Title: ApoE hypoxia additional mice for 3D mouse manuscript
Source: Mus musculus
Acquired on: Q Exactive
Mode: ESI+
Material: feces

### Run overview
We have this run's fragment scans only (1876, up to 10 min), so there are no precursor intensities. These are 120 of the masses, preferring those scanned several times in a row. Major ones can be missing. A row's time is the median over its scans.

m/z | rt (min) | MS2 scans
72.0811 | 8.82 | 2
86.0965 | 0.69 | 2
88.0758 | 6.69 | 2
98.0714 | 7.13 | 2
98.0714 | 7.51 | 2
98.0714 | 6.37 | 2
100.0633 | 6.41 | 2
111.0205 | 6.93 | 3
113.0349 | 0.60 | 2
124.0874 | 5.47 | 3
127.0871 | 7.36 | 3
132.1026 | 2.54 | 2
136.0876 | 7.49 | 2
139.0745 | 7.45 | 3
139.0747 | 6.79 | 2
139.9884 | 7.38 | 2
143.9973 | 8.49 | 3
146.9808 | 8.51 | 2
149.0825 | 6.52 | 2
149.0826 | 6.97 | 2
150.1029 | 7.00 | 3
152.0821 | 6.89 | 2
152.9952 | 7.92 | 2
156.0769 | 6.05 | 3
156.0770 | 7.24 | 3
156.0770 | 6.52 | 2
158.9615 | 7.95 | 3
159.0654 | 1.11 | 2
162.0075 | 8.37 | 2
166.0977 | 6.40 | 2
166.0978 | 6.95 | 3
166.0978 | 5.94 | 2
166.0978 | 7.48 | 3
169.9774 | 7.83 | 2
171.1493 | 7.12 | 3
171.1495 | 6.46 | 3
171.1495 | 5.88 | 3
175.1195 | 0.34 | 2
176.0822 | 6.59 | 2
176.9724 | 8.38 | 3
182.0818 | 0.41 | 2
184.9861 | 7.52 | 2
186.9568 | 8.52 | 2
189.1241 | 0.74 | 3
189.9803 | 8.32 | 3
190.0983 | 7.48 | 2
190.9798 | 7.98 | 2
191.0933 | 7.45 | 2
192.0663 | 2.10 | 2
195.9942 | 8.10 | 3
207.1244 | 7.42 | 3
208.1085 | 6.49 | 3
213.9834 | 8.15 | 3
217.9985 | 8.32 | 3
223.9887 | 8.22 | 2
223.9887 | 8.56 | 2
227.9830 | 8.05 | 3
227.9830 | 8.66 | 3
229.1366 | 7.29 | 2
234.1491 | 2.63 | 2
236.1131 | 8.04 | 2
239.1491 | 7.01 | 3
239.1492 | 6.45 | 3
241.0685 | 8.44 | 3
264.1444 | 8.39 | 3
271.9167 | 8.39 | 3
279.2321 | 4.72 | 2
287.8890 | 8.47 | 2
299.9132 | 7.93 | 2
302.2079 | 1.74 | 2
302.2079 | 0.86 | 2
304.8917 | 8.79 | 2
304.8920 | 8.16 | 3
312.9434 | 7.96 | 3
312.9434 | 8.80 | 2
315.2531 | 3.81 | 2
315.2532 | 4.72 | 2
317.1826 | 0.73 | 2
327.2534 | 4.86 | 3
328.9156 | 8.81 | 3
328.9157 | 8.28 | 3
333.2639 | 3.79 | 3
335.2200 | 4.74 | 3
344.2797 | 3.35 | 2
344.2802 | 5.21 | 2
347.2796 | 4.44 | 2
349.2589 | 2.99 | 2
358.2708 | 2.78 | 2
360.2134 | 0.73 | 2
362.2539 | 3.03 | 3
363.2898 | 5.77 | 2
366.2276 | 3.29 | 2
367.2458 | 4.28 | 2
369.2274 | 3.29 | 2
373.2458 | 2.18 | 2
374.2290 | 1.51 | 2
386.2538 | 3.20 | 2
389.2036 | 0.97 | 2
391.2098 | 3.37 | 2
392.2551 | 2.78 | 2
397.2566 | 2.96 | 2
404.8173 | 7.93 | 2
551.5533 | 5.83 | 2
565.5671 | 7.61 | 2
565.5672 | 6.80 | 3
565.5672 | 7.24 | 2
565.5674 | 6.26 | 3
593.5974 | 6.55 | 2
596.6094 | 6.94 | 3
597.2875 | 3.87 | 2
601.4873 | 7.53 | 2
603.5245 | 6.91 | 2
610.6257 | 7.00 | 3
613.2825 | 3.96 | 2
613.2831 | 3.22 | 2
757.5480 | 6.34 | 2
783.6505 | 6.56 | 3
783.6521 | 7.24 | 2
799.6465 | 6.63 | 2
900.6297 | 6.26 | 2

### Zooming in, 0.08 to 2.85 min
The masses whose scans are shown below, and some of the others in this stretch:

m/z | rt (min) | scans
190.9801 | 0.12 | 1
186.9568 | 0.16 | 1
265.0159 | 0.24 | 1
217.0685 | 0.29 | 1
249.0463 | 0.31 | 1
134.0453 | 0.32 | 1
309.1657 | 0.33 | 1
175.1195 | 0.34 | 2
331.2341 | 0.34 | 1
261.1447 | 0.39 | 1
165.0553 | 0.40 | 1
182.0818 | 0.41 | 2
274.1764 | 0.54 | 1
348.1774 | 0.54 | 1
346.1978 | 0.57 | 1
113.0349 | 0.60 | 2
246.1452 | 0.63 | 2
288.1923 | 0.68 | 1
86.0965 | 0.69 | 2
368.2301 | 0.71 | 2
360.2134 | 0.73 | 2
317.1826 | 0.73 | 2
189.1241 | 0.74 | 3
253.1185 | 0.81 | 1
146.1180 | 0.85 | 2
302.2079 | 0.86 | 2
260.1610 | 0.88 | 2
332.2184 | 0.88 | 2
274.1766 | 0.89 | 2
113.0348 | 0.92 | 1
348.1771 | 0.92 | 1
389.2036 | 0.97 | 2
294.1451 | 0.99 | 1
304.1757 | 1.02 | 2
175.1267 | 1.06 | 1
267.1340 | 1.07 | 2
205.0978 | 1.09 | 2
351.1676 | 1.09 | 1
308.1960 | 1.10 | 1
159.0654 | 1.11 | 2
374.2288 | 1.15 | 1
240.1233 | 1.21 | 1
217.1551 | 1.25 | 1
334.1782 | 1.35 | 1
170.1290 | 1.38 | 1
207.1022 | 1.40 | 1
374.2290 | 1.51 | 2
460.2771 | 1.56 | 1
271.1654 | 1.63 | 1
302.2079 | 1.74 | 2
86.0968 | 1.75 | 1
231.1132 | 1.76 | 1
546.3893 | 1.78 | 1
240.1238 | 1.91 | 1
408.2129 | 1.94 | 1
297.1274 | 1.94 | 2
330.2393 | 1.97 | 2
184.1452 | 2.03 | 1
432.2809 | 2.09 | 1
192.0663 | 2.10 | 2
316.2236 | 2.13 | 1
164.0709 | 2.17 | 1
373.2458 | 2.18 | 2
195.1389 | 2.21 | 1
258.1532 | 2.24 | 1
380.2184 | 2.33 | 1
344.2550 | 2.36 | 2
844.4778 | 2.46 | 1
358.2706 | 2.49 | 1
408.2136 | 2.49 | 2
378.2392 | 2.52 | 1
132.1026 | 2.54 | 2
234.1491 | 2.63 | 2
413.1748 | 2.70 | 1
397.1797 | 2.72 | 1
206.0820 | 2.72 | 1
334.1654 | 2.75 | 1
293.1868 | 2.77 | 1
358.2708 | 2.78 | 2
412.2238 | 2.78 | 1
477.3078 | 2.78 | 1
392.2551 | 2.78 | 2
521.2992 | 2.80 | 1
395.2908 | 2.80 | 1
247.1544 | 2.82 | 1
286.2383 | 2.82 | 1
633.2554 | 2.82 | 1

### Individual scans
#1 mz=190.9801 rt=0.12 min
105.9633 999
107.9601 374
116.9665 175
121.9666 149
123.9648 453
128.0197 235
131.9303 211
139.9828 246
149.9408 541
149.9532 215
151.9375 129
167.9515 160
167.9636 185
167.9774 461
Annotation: Likely inorganic or metal-containing ion.

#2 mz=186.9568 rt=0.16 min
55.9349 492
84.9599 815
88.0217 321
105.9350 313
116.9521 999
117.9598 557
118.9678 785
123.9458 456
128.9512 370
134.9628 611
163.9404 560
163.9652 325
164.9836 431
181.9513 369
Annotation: Likely inorganic or metal-containing ion.

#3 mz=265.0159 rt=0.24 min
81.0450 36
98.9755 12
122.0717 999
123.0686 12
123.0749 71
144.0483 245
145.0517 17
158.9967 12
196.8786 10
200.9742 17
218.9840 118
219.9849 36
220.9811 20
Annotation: Formula candidates: C7H10ClN4O3S+, score 0.39.

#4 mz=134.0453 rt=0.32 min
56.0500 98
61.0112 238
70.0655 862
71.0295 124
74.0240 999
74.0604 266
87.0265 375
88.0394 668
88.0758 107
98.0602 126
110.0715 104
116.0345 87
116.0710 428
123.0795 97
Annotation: [M+H]+ of C4H7NO4, probably Aspartic acid, NC(CC(=O)O)C(=O)O.

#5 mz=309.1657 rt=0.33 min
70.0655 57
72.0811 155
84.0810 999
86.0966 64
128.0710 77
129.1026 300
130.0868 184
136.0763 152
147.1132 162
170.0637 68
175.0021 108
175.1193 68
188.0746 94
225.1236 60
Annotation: Likely formula C12H24N2O7 ([M+H]+, ion C12H25N2O7+).
Assigned peaks:
70.0655 = C4H8N+
72.0811 = C4H10N+
84.0810 = C5H10N+
86.0966 = C5H12N+
128.0710 = C6H10NO2+
129.1026 = C6H13N2O+
130.0868 = C6H12NO2+
136.0763 = C8H10NO+
147.1132 = C6H15N2O2+
225.1236 = C11H17N2O3+

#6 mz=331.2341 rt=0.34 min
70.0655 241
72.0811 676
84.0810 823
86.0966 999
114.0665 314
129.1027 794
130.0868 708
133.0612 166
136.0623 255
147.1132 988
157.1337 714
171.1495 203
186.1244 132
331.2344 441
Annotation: Tentatively alanylisoleucyllysine, CCC(C)C(NC(=O)C(C)N)C(=O)NC(CCCCN)C(=O)O or a related isomer (C15H30N4O4, [M+H]+). Class: Polypeptides.
Assigned peaks:
70.0655 = C4H8N+
72.0811 = C4H10N+
84.0810 = C5H10N+
86.0966 = C5H12N+
114.0665 = C4H8N3O+
129.1027 = C6H13N2O+
130.0868 = C6H12NO2+
133.0612 = C4H9N2O3+
147.1132 = C6H15N2O2+
157.1337 = C8H17N2O+
171.1495 = C9H19N2O+
186.1244 = C8H16N3O2+
331.2344 = C15H31N4O4+ precursor
Ranked candidates for C15H30N4O4 [M+H]+:
alanylisoleucyllysine, CCC(C)C(NC(=O)C(C)N)C(=O)NC(CCCCN)C(=O)O 8%
alanylleucyllysine, CC(C)CC(NC(=O)C(C)N)C(=O)NC(CCCCN)C(=O)O 6%
not listed 86%

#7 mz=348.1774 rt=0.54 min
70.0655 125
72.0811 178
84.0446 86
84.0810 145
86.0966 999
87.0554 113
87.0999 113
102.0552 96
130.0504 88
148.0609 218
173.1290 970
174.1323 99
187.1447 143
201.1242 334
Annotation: Likely formula C14H25N3O7 ([M+H]+, ion C14H26N3O7+). Class: Polypeptides.
Assigned peaks:
70.0655 = C4H8N+
72.0811 = C4H10N+
84.0446 = C4H6NO+
84.0810 = C5H10N+
86.0966 = C5H12N+
87.0554 = C3H7N2O+
102.0552 = C4H8NO2+
130.0504 = C5H8NO3+
148.0609 = C5H10NO4+
173.1290 = C8H17N2O2+
187.1447 = C9H19N2O2+
201.1242 = C9H17N2O3+
Ranked candidates for C14H25N3O7 [M+H]+:
Leu-Ser-Glu, CC(C)CC(N)C(=O)NC(CO)C(=O)NC(CCC(=O)O)C(=O)O 17%
not listed 83%

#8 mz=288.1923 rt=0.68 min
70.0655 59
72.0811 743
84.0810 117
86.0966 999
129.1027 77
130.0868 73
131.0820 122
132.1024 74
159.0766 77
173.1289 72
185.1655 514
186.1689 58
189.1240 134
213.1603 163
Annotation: Tentatively Ile-Val-Gly, CCC(C)C(N)C(=O)NC(C(=O)NCC(=O)O)C(C)C or a related isomer (C13H25N3O4, [M+H]+). Class: Polypeptides.
Assigned peaks:
70.0655 = C4H8N+
72.0811 = C4H10N+
84.0810 = C5H10N+
86.0966 = C5H12N+
129.1027 = C6H13N2O+
130.0868 = C6H12NO2+
131.0820 = C5H11N2O2+
132.1024 = C6H14NO2+
159.0766 = C6H11N2O3+
173.1289 = C8H17N2O2+
185.1655 = C10H21N2O+
189.1240 = C8H17N2O3+
213.1603 = C11H21N2O2+
Ranked candidates for C13H25N3O4 [M+H]+:
Ile-Val-Gly, CCC(C)C(N)C(=O)NC(C(=O)NCC(=O)O)C(C)C 43%
Val-Ile-Gly, CCC(C)C(NC(=O)C(N)C(C)C)C(=O)NCC(=O)O 4%
not listed 53%

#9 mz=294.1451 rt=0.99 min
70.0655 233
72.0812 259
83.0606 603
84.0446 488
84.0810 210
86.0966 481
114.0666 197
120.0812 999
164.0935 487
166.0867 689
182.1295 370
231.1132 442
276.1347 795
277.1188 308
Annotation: Tentatively Gln-Phe, NC(=O)CCC(N)C(=O)NC(Cc1ccccc1)C(=O)O or a related isomer (C14H19N3O4, [M+H]+). Class: Carboxylic acids and derivatives.
Assigned peaks:
70.0655 = C4H8N+
72.0812 = C4H10N+
83.0606 = C4H7N2+
84.0446 = C4H6NO+
84.0810 = C5H10N+
86.0966 = C5H12N+
114.0666 = C4H8N3O+
120.0812 = C8H10N+
166.0867 = C9H12NO2+
182.1295 = C9H16N3O+
231.1132 = C13H15N2O2+
276.1347 = C14H18N3O3+
277.1188 = C14H17N2O4+

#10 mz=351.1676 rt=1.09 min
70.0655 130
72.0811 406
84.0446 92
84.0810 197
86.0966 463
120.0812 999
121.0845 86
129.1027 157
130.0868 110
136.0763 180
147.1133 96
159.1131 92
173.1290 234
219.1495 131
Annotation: Tentatively Gly-Gln-Phe, NCC(=O)NC(CCC(N)=O)C(=O)NC(Cc1ccccc1)C(=O)O or a related isomer (C16H22N4O5, [M+H]+). Class: Carboxylic acids and derivatives.
Assigned peaks:
70.0655 = C4H8N+
72.0811 = C4H10N+
84.0446 = C4H6NO+
84.0810 = C5H10N+
86.0966 = C5H12N+
120.0812 = C8H10N+
129.1027 = C6H13N2O+
130.0868 = C6H12NO2+
136.0763 = C8H10NO+
147.1133 = C6H15N2O2+
159.1131 = C7H15N2O2+
173.1290 = C8H17N2O2+
219.1495 = C13H19N2O+
Ranked candidates for C16H22N4O5 [M+H]+:
Gly-Gln-Phe, NCC(=O)NC(CCC(N)=O)C(=O)NC(Cc1ccccc1)C(=O)O 41%
Gly-Phe-Gln, NCC(=O)NC(Cc1ccccc1)C(=O)NC(CCC(N)=O)C(=O)O 4%
not listed 55%

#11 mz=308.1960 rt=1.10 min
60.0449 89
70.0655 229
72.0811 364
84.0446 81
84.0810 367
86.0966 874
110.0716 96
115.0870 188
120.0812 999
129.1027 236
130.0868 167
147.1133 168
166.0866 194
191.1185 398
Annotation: Tentative composition C16H26N3O3+.
Assigned peaks:
60.0449 = C2H6NO+
70.0655 = C4H8N+
72.0811 = C4H10N+
84.0446 = C4H6NO+
84.0810 = C5H10N+
86.0966 = C5H12N+
110.0716 = C5H8N3+
115.0870 = C5H11N2O+
120.0812 = C8H10N+
129.1027 = C6H13N2O+
130.0868 = C6H12NO2+
147.1133 = C6H15N2O2+
166.0866 = C9H12NO2+
191.1185 = C11H15N2O+

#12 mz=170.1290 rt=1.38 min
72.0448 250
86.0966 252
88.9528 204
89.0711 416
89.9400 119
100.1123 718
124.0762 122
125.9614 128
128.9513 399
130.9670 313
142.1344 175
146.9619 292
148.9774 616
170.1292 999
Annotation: Tentative composition C8H16N3O+. The call may need more than this one scan.

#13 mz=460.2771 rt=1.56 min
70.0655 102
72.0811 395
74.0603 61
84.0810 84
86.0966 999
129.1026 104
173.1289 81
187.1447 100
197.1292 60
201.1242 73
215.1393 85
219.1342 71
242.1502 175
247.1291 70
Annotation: Tentative composition C20H38N5O7+. A better scan would help confirm this.
Assigned peaks:
70.0655 = C4H8N+
72.0811 = C4H10N+
74.0603 = C3H8NO+
84.0810 = C5H10N+
86.0966 = C5H12N+
129.1026 = C6H13N2O+
173.1289 = C8H17N2O2+
187.1447 = C9H19N2O2+
197.1292 = C10H17N2O2+
201.1242 = C9H17N2O3+
215.1393 = C10H19N2O3+
219.1342 = C9H19N2O4+
242.1502 = C11H20N3O3+
247.1291 = C10H19N2O5+

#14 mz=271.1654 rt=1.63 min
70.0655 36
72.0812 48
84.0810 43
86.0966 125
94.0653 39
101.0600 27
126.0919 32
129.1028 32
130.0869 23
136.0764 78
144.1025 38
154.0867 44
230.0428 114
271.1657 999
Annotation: Tentative composition C13H23N2O4+.
Assigned peaks:
70.0655 = C4H8N+
72.0812 = C4H10N+
84.0810 = C5H10N+
86.0966 = C5H12N+
94.0653 = C6H8N+
101.0600 = C5H9O2+
126.0919 = C7H12NO+
129.1028 = C6H13N2O+
130.0869 = C6H12NO2+
136.0764 = C8H10NO+
144.1025 = C7H14NO2+
154.0867 = C8H12NO2+
271.1657 = C13H23N2O4+ precursor

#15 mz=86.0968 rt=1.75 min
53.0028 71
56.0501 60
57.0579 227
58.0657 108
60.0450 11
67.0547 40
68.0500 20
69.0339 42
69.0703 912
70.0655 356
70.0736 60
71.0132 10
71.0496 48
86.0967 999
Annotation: Likely formula C5H11N ([M+H]+, ion C5H12N+).
Assigned peaks:
56.0501 = C3H6N+
58.0657 = C3H8N+
69.0703 = C5H9+
70.0655 = C4H8N+
86.0967 = C5H12N+ precursor
Ranked candidates for C5H11N [M+H]+:
Piperidine, C1CCNCC1 33%
pentan-2-imine, CCCC(C)=N 9%
not listed 58%

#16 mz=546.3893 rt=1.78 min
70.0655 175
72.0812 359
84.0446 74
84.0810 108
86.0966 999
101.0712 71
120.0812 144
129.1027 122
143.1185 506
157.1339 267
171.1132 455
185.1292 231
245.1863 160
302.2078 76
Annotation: Low-mass fragments fit 171.1132 C8H15N2O2+, 157.1339 C8H17N2O+, 143.1185 C7H15N2O+, 129.1027 C6H13N2O+, 120.0812 C8H10N+, 101.0712 C4H9N2O+, 86.0966 C5H12N+, 84.0810 C5H10N+, 84.0446 C4H6NO+, 72.0812 C4H10N+, 70.0655 C4H8N+. Commonly read as 86.0966 (leucine or isoleucine immonium), 70.0655 (proline immonium), though other structures fit.

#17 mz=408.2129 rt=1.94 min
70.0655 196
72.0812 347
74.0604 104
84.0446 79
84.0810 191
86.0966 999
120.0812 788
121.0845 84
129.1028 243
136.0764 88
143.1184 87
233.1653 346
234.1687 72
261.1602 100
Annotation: Likely formula C20H29N3O6 ([M+H]+, ion C20H30N3O6+).
Assigned peaks:
70.0655 = C4H8N+
72.0812 = C4H10N+
74.0604 = C3H8NO+
84.0446 = C4H6NO+
84.0810 = C5H10N+
86.0966 = C5H12N+
120.0812 = C8H10N+
129.1028 = C6H13N2O+
136.0764 = C8H10NO+
143.1184 = C7H15N2O+
233.1653 = C14H21N2O+
261.1602 = C15H21N2O2+
Ranked candidates for C20H29N3O6 [M+H]+:
Ile-Phe-Glu, CCC(C)C(N)C(=O)NC(Cc1ccccc1)C(=O)NC(CCC(=O)O)C(=O)O 17%
Leu-Phe-Glu, CC(C)CC(N)C(=O)NC(Cc1ccccc1)C(=O)NC(CCC(=O)O)C(=O)O 12%
not listed 71%

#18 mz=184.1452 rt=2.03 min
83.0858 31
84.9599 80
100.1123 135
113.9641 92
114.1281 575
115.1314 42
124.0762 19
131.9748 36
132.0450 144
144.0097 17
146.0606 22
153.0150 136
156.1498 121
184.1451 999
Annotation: Tentative composition C9H18N3O+. The call may need more than this one scan.
Assigned peaks:
83.0858 = C6H11+
100.1123 = C6H14N+
114.1281 = C7H16N+
156.1498 = C8H18N3+
184.1451 = C9H18N3O+ precursor
Ranked candidates for C9H17N3O [M+H]+:
CCCCCC1C(=O)N=C(N)N1C (in silico) 10%
not listed 90%

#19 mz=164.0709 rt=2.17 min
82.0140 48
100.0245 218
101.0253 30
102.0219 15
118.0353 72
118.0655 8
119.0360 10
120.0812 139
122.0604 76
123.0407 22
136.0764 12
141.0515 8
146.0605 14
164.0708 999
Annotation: Composition C9H10NO2+; not identified further.

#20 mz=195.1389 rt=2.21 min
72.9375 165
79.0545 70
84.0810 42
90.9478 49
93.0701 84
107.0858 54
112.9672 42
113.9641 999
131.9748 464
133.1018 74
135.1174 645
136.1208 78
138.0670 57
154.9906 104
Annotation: Composition C12H19O2+; not identified further. A better scan would help confirm this. Some main peaks are unassigned, so the spectrum may be mixed.

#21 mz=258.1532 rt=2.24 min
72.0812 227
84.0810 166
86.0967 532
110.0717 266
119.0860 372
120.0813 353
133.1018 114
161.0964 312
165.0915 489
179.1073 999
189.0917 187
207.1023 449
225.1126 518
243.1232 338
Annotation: Low-mass fragments fit 86.0967 C5H12N+, 84.0810 C5H10N+, 72.0812 C4H10N+. Commonly read as 86.0967 (leucine or isoleucine immonium), 84.0810 (lysine or pipecolate immonium), though other structures fit.

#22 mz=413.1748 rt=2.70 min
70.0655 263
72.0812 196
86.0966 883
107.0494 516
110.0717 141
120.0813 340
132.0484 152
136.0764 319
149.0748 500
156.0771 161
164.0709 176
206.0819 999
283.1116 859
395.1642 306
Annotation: Likely formula C19H28N2O6S ([M+H]+, ion C19H29N2O6S+).
Assigned peaks:
70.0655 = C4H8N+
72.0812 = C4H10N+
86.0966 = C5H12N+
107.0494 = C7H7O+
120.0813 = C8H10N+
132.0484 = C5H10NOS+
136.0764 = C8H10NO+
149.0748 = C5H13N2OS+
164.0709 = C9H10NO2+
206.0819 = C11H12NO3+
283.1116 = C13H19N2O3S+
395.1642 = C19H27N2O5S+
Ranked candidates for C19H28N2O6S [M+H]+:
CC(C)(CO)C(O)C(=O)NCCC(=O)NCCSC(=O)Cc1ccc(O)cc1 (in silico) 17%
not listed 83%

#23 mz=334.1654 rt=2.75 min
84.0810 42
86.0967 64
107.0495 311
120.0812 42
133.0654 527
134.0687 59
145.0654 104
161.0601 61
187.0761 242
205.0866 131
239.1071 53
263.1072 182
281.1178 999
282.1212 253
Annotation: Likely formula C18H20O5 ([M+NH4]+, ion C18H24NO5+).
Assigned peaks:
107.0495 = C7H7O+
133.0654 = C9H9O+
145.0654 = C10H9O+
161.0601 = C10H9O2+
187.0761 = C12H11O2+
205.0866 = C12H13O3+
239.1071 = C16H15O2+
263.1072 = C18H15O2+
281.1178 = C18H17O3+

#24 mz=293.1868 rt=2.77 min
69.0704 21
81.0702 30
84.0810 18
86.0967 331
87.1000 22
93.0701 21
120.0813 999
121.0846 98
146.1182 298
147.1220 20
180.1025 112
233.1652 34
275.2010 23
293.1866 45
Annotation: Likely formula C16H24N2O3 ([M+H]+, ion C16H25N2O3+). Class: Carboxylic acids and derivatives.
Assigned peaks:
86.0967 = C5H12N+
120.0813 = C8H10N+
146.1182 = C7H16NO2+
180.1025 = C10H14NO2+
293.1866 = C16H25N2O3+ precursor
Ranked candidates for C16H24N2O3 [M+H]+:
COC(=O)C(CC(C)C)NC(=O)C(N)Cc1ccccc1 46%
COC(=O)C(Cc1ccccc1)NC(=O)C(N)CC(C)C 7%
CCC(C)C(NC(=O)C(N)Cc1ccccc1)C(=O)OC (in silico) 3%
not listed 44%

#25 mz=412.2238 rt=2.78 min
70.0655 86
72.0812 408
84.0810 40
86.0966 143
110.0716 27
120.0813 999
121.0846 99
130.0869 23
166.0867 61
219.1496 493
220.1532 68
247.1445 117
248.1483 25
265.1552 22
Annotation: Likely formula C23H29N3O4 ([M+H]+, ion C23H30N3O4+).
Assigned peaks:
70.0655 = C4H8N+
72.0812 = C4H10N+
86.0966 = C5H12N+
120.0813 = C8H10N+
166.0867 = C9H12NO2+
219.1496 = C13H19N2O+
247.1445 = C14H19N2O2+
Ranked candidates for C23H29N3O4 [M+H]+:
Val-Phe-Phe, CC(C)C(N)C(=O)NC(Cc1ccccc1)C(=O)NC(Cc1ccccc1)C(=O)O 8%
Phe-Val-Phe, CC(C)C(NC(=O)C(N)Cc1ccccc1)C(=O)NC(Cc1ccccc1)C(=O)O 4%
not listed 88%

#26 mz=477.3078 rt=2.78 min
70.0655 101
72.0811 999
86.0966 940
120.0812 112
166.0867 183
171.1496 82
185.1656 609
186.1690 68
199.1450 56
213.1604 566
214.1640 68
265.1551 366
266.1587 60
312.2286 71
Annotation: Likely formula C25H40N4O5 ([M+H]+, ion C25H41N4O5+). Class: Polypeptides.
Assigned peaks:
70.0655 = C4H8N+
72.0811 = C4H10N+
86.0966 = C5H12N+
120.0812 = C8H10N+
166.0867 = C9H12NO2+
171.1496 = C9H19N2O+
185.1656 = C10H21N2O+
199.1450 = C10H19N2O2+
213.1604 = C11H21N2O2+
265.1551 = C14H21N2O3+
312.2286 = C16H30N3O3+
Ranked candidates for C25H40N4O5 [M+H]+:
CCC(C)C(N)C(=O)NC(C(=O)NC(C(=O)NC(Cc1ccccc1)C(=O)O)C(C)C)C(C)C (in silico) 19%
CC(C)CC(N)C(=O)NC(C(=O)NC(C(=O)NC(Cc1ccccc1)C(=O)O)C(C)C)C(C)C (in silico) 3%
not listed 78%

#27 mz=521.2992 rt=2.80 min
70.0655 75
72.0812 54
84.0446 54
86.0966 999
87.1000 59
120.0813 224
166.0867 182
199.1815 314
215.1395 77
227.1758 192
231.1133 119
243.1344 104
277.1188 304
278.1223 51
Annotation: Likely formula C26H40N4O7 ([M+H]+, ion C26H41N4O7+).
Assigned peaks:
70.0655 = C4H8N+
72.0812 = C4H10N+
84.0446 = C4H6NO+
86.0966 = C5H12N+
120.0813 = C8H10N+
166.0867 = C9H12NO2+
199.1815 = C11H23N2O+
215.1395 = C10H19N2O3+
227.1758 = C12H23N2O2+
231.1133 = C13H15N2O2+
243.1344 = C11H19N2O4+
277.1188 = C14H17N2O4+
Ranked candidates for C26H40N4O7 [M+H]+:
CCC(C)C(N)C(=O)NC(C(=O)NC(CCC(=O)O)C(=O)NC(Cc1ccccc1)C(=O)O)C(C)CC (in silico) 11%
CCC(C)C(N)C(=O)NC(CC(C)C)C(=O)NC(CCC(=O)O)C(=O)NC(Cc1ccccc1)C(=O)O (in silico) 4%
CCC(C)C(NC(=O)C(N)CC(C)C)C(=O)NC(CCC(=O)O)C(=O)NC(Cc1ccccc1)C(=O)O (in silico) 4%
not listed 81%

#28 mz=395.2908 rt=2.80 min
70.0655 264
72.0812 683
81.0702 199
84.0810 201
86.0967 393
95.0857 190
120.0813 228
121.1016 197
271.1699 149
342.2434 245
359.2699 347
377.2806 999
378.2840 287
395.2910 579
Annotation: Likely formula C22H38N2O4 ([M+H]+, ion C22H39N2O4+).
Assigned peaks:
70.0655 = C4H8N+
72.0812 = C4H10N+
81.0702 = C6H9+
84.0810 = C5H10N+
86.0967 = C5H12N+
95.0857 = C7H11+
120.0813 = C8H10N+
121.1016 = C9H13+
342.2434 = C22H32NO2+
359.2699 = C22H35N2O2+
377.2806 = C22H37N2O3+
395.2910 = C22H39N2O4+ precursor

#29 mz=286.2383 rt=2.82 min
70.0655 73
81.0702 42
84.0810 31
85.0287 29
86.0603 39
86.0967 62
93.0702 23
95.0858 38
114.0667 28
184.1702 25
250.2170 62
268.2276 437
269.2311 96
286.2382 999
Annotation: Likely formula C16H31NO3 ([M+H]+, ion C16H32NO3+).
Assigned peaks:
70.0655 = C4H8N+
81.0702 = C6H9+
84.0810 = C5H10N+
85.0287 = C4H5O2+
86.0603 = C4H8NO+
86.0967 = C5H12N+
93.0702 = C7H9+
95.0858 = C7H11+
184.1702 = C11H22NO+
250.2170 = C16H28NO+
268.2276 = C16H30NO2+
286.2382 = C16H32NO3+ precursor
Ranked candidates for C16H31NO3 [M+H]+:
CC1NC(CCCCCCCCCC(=O)O)CCC1O (in silico) 13%
not listed 87%

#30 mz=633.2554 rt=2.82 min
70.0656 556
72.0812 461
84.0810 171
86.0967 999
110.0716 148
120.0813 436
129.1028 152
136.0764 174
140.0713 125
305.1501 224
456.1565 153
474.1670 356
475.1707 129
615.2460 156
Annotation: Precursor loses H2O to 615.2460. Low-mass fragments fit 140.0713 C7H10NO2+, 136.0764 C8H10NO+, 129.1028 C6H13N2O+, 120.0813 C8H10N+, 110.0716 C5H8N3+, 86.0967 C5H12N+, 84.0810 C5H10N+, 72.0812 C4H10N+, 70.0656 C4H8N+. Commonly read as 136.0764 (tyrosine immonium), 120.0813 (phenylalanine immonium), 86.0967 (leucine or isoleucine immonium), though other structures fit. Formula candidates: C33H37N4O9+, score 0.09.

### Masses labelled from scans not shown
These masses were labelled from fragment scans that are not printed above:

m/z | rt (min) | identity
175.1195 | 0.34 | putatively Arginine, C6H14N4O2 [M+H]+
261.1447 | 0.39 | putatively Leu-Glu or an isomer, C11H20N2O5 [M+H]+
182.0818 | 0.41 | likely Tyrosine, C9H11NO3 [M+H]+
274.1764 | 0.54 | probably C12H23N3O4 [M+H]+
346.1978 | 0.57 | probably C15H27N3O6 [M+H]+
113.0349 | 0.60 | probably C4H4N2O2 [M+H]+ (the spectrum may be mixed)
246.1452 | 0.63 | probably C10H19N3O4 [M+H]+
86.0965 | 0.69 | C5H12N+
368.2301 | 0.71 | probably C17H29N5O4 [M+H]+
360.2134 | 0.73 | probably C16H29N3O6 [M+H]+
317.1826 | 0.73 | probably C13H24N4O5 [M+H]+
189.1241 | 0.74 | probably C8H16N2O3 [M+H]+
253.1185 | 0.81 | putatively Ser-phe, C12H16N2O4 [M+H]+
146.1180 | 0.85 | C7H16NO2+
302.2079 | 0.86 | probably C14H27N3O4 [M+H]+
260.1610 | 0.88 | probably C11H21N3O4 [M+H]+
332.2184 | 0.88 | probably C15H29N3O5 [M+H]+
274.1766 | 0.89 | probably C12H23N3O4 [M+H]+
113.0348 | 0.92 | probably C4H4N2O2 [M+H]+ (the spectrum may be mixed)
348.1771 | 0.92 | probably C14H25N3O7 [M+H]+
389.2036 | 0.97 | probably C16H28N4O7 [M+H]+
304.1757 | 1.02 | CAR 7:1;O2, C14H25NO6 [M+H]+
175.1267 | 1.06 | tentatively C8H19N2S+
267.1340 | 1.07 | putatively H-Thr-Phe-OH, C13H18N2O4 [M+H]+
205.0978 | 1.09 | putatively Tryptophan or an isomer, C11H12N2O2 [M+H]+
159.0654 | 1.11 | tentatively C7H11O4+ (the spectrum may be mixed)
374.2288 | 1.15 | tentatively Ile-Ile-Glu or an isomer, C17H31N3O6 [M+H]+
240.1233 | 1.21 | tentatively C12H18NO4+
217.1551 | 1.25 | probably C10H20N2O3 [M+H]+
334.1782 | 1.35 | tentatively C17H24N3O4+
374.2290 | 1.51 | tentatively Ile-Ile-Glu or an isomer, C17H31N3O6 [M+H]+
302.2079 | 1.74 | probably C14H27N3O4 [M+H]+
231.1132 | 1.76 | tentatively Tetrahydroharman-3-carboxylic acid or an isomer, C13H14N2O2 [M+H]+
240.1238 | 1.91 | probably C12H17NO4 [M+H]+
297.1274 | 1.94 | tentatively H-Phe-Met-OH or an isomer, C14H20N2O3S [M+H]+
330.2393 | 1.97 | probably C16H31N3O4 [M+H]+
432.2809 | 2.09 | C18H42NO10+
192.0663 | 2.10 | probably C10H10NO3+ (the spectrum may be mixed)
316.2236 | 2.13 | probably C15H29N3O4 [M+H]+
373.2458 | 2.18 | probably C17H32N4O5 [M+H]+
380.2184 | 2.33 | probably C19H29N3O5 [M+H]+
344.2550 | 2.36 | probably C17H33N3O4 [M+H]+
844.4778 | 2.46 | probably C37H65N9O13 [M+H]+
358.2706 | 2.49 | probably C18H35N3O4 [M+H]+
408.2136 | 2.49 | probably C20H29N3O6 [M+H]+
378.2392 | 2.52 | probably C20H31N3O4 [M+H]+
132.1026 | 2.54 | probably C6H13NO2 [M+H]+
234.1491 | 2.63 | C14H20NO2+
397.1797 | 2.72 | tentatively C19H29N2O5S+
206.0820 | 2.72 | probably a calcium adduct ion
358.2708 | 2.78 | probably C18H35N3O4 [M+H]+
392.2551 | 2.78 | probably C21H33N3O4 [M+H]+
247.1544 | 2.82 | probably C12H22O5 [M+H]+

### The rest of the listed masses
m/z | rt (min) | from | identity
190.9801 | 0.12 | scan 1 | probably an inorganic or metal-containing ion
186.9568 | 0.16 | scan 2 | probably an inorganic or metal-containing ion
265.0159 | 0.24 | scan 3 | unknown
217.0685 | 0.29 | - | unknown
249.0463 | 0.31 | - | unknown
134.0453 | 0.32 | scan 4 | likely Aspartic acid, C4H7NO4 [M+H]+
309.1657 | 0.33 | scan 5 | probably C12H24N2O7 [M+H]+
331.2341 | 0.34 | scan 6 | tentatively alanylisoleucyllysine or an isomer, C15H30N4O4 [M+H]+
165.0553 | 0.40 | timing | probably [M+H-NH3]+ of the molecule that gives 182.0818 (likely Tyrosine)
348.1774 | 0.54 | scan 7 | probably C14H25N3O7 [M+H]+
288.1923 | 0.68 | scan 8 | tentatively Ile-Val-Gly or an isomer, C13H25N3O4 [M+H]+
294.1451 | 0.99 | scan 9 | tentatively Gln-Phe or an isomer, C14H19N3O4 [M+H]+
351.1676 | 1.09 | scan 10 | tentatively Gly-Gln-Phe or an isomer, C16H22N4O5 [M+H]+
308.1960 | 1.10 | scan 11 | tentatively C16H26N3O3+
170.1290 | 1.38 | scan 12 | tentatively C8H16N3O+
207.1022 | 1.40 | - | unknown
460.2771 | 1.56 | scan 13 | tentatively C20H38N5O7+
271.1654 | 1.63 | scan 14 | tentatively C13H23N2O4+
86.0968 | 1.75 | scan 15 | probably C5H11N [M+H]+
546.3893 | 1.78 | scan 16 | unknown
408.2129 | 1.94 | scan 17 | probably C20H29N3O6 [M+H]+
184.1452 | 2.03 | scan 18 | tentatively C9H18N3O+
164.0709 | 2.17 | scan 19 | probably C9H10NO2+
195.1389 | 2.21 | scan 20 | probably C12H19O2+ (the spectrum may be mixed)
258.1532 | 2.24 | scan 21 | unknown
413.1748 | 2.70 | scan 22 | probably C19H28N2O6S [M+H]+
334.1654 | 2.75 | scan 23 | probably C18H20O5 [M+NH4]+
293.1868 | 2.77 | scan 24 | probably C16H24N2O3 [M+H]+
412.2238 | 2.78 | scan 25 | probably C23H29N3O4 [M+H]+
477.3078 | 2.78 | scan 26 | probably C25H40N4O5 [M+H]+
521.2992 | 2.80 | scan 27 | probably C26H40N4O7 [M+H]+
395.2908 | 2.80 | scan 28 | probably C22H38N2O4 [M+H]+
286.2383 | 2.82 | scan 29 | probably C16H31NO3 [M+H]+
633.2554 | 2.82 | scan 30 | unknown

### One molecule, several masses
- At 0.41 min, 2 masses probably come from one molecule, likely Tyrosine (C9H11NO3): 182.0818 [M+H]+ and 165.0553 [M+H-NH3]+.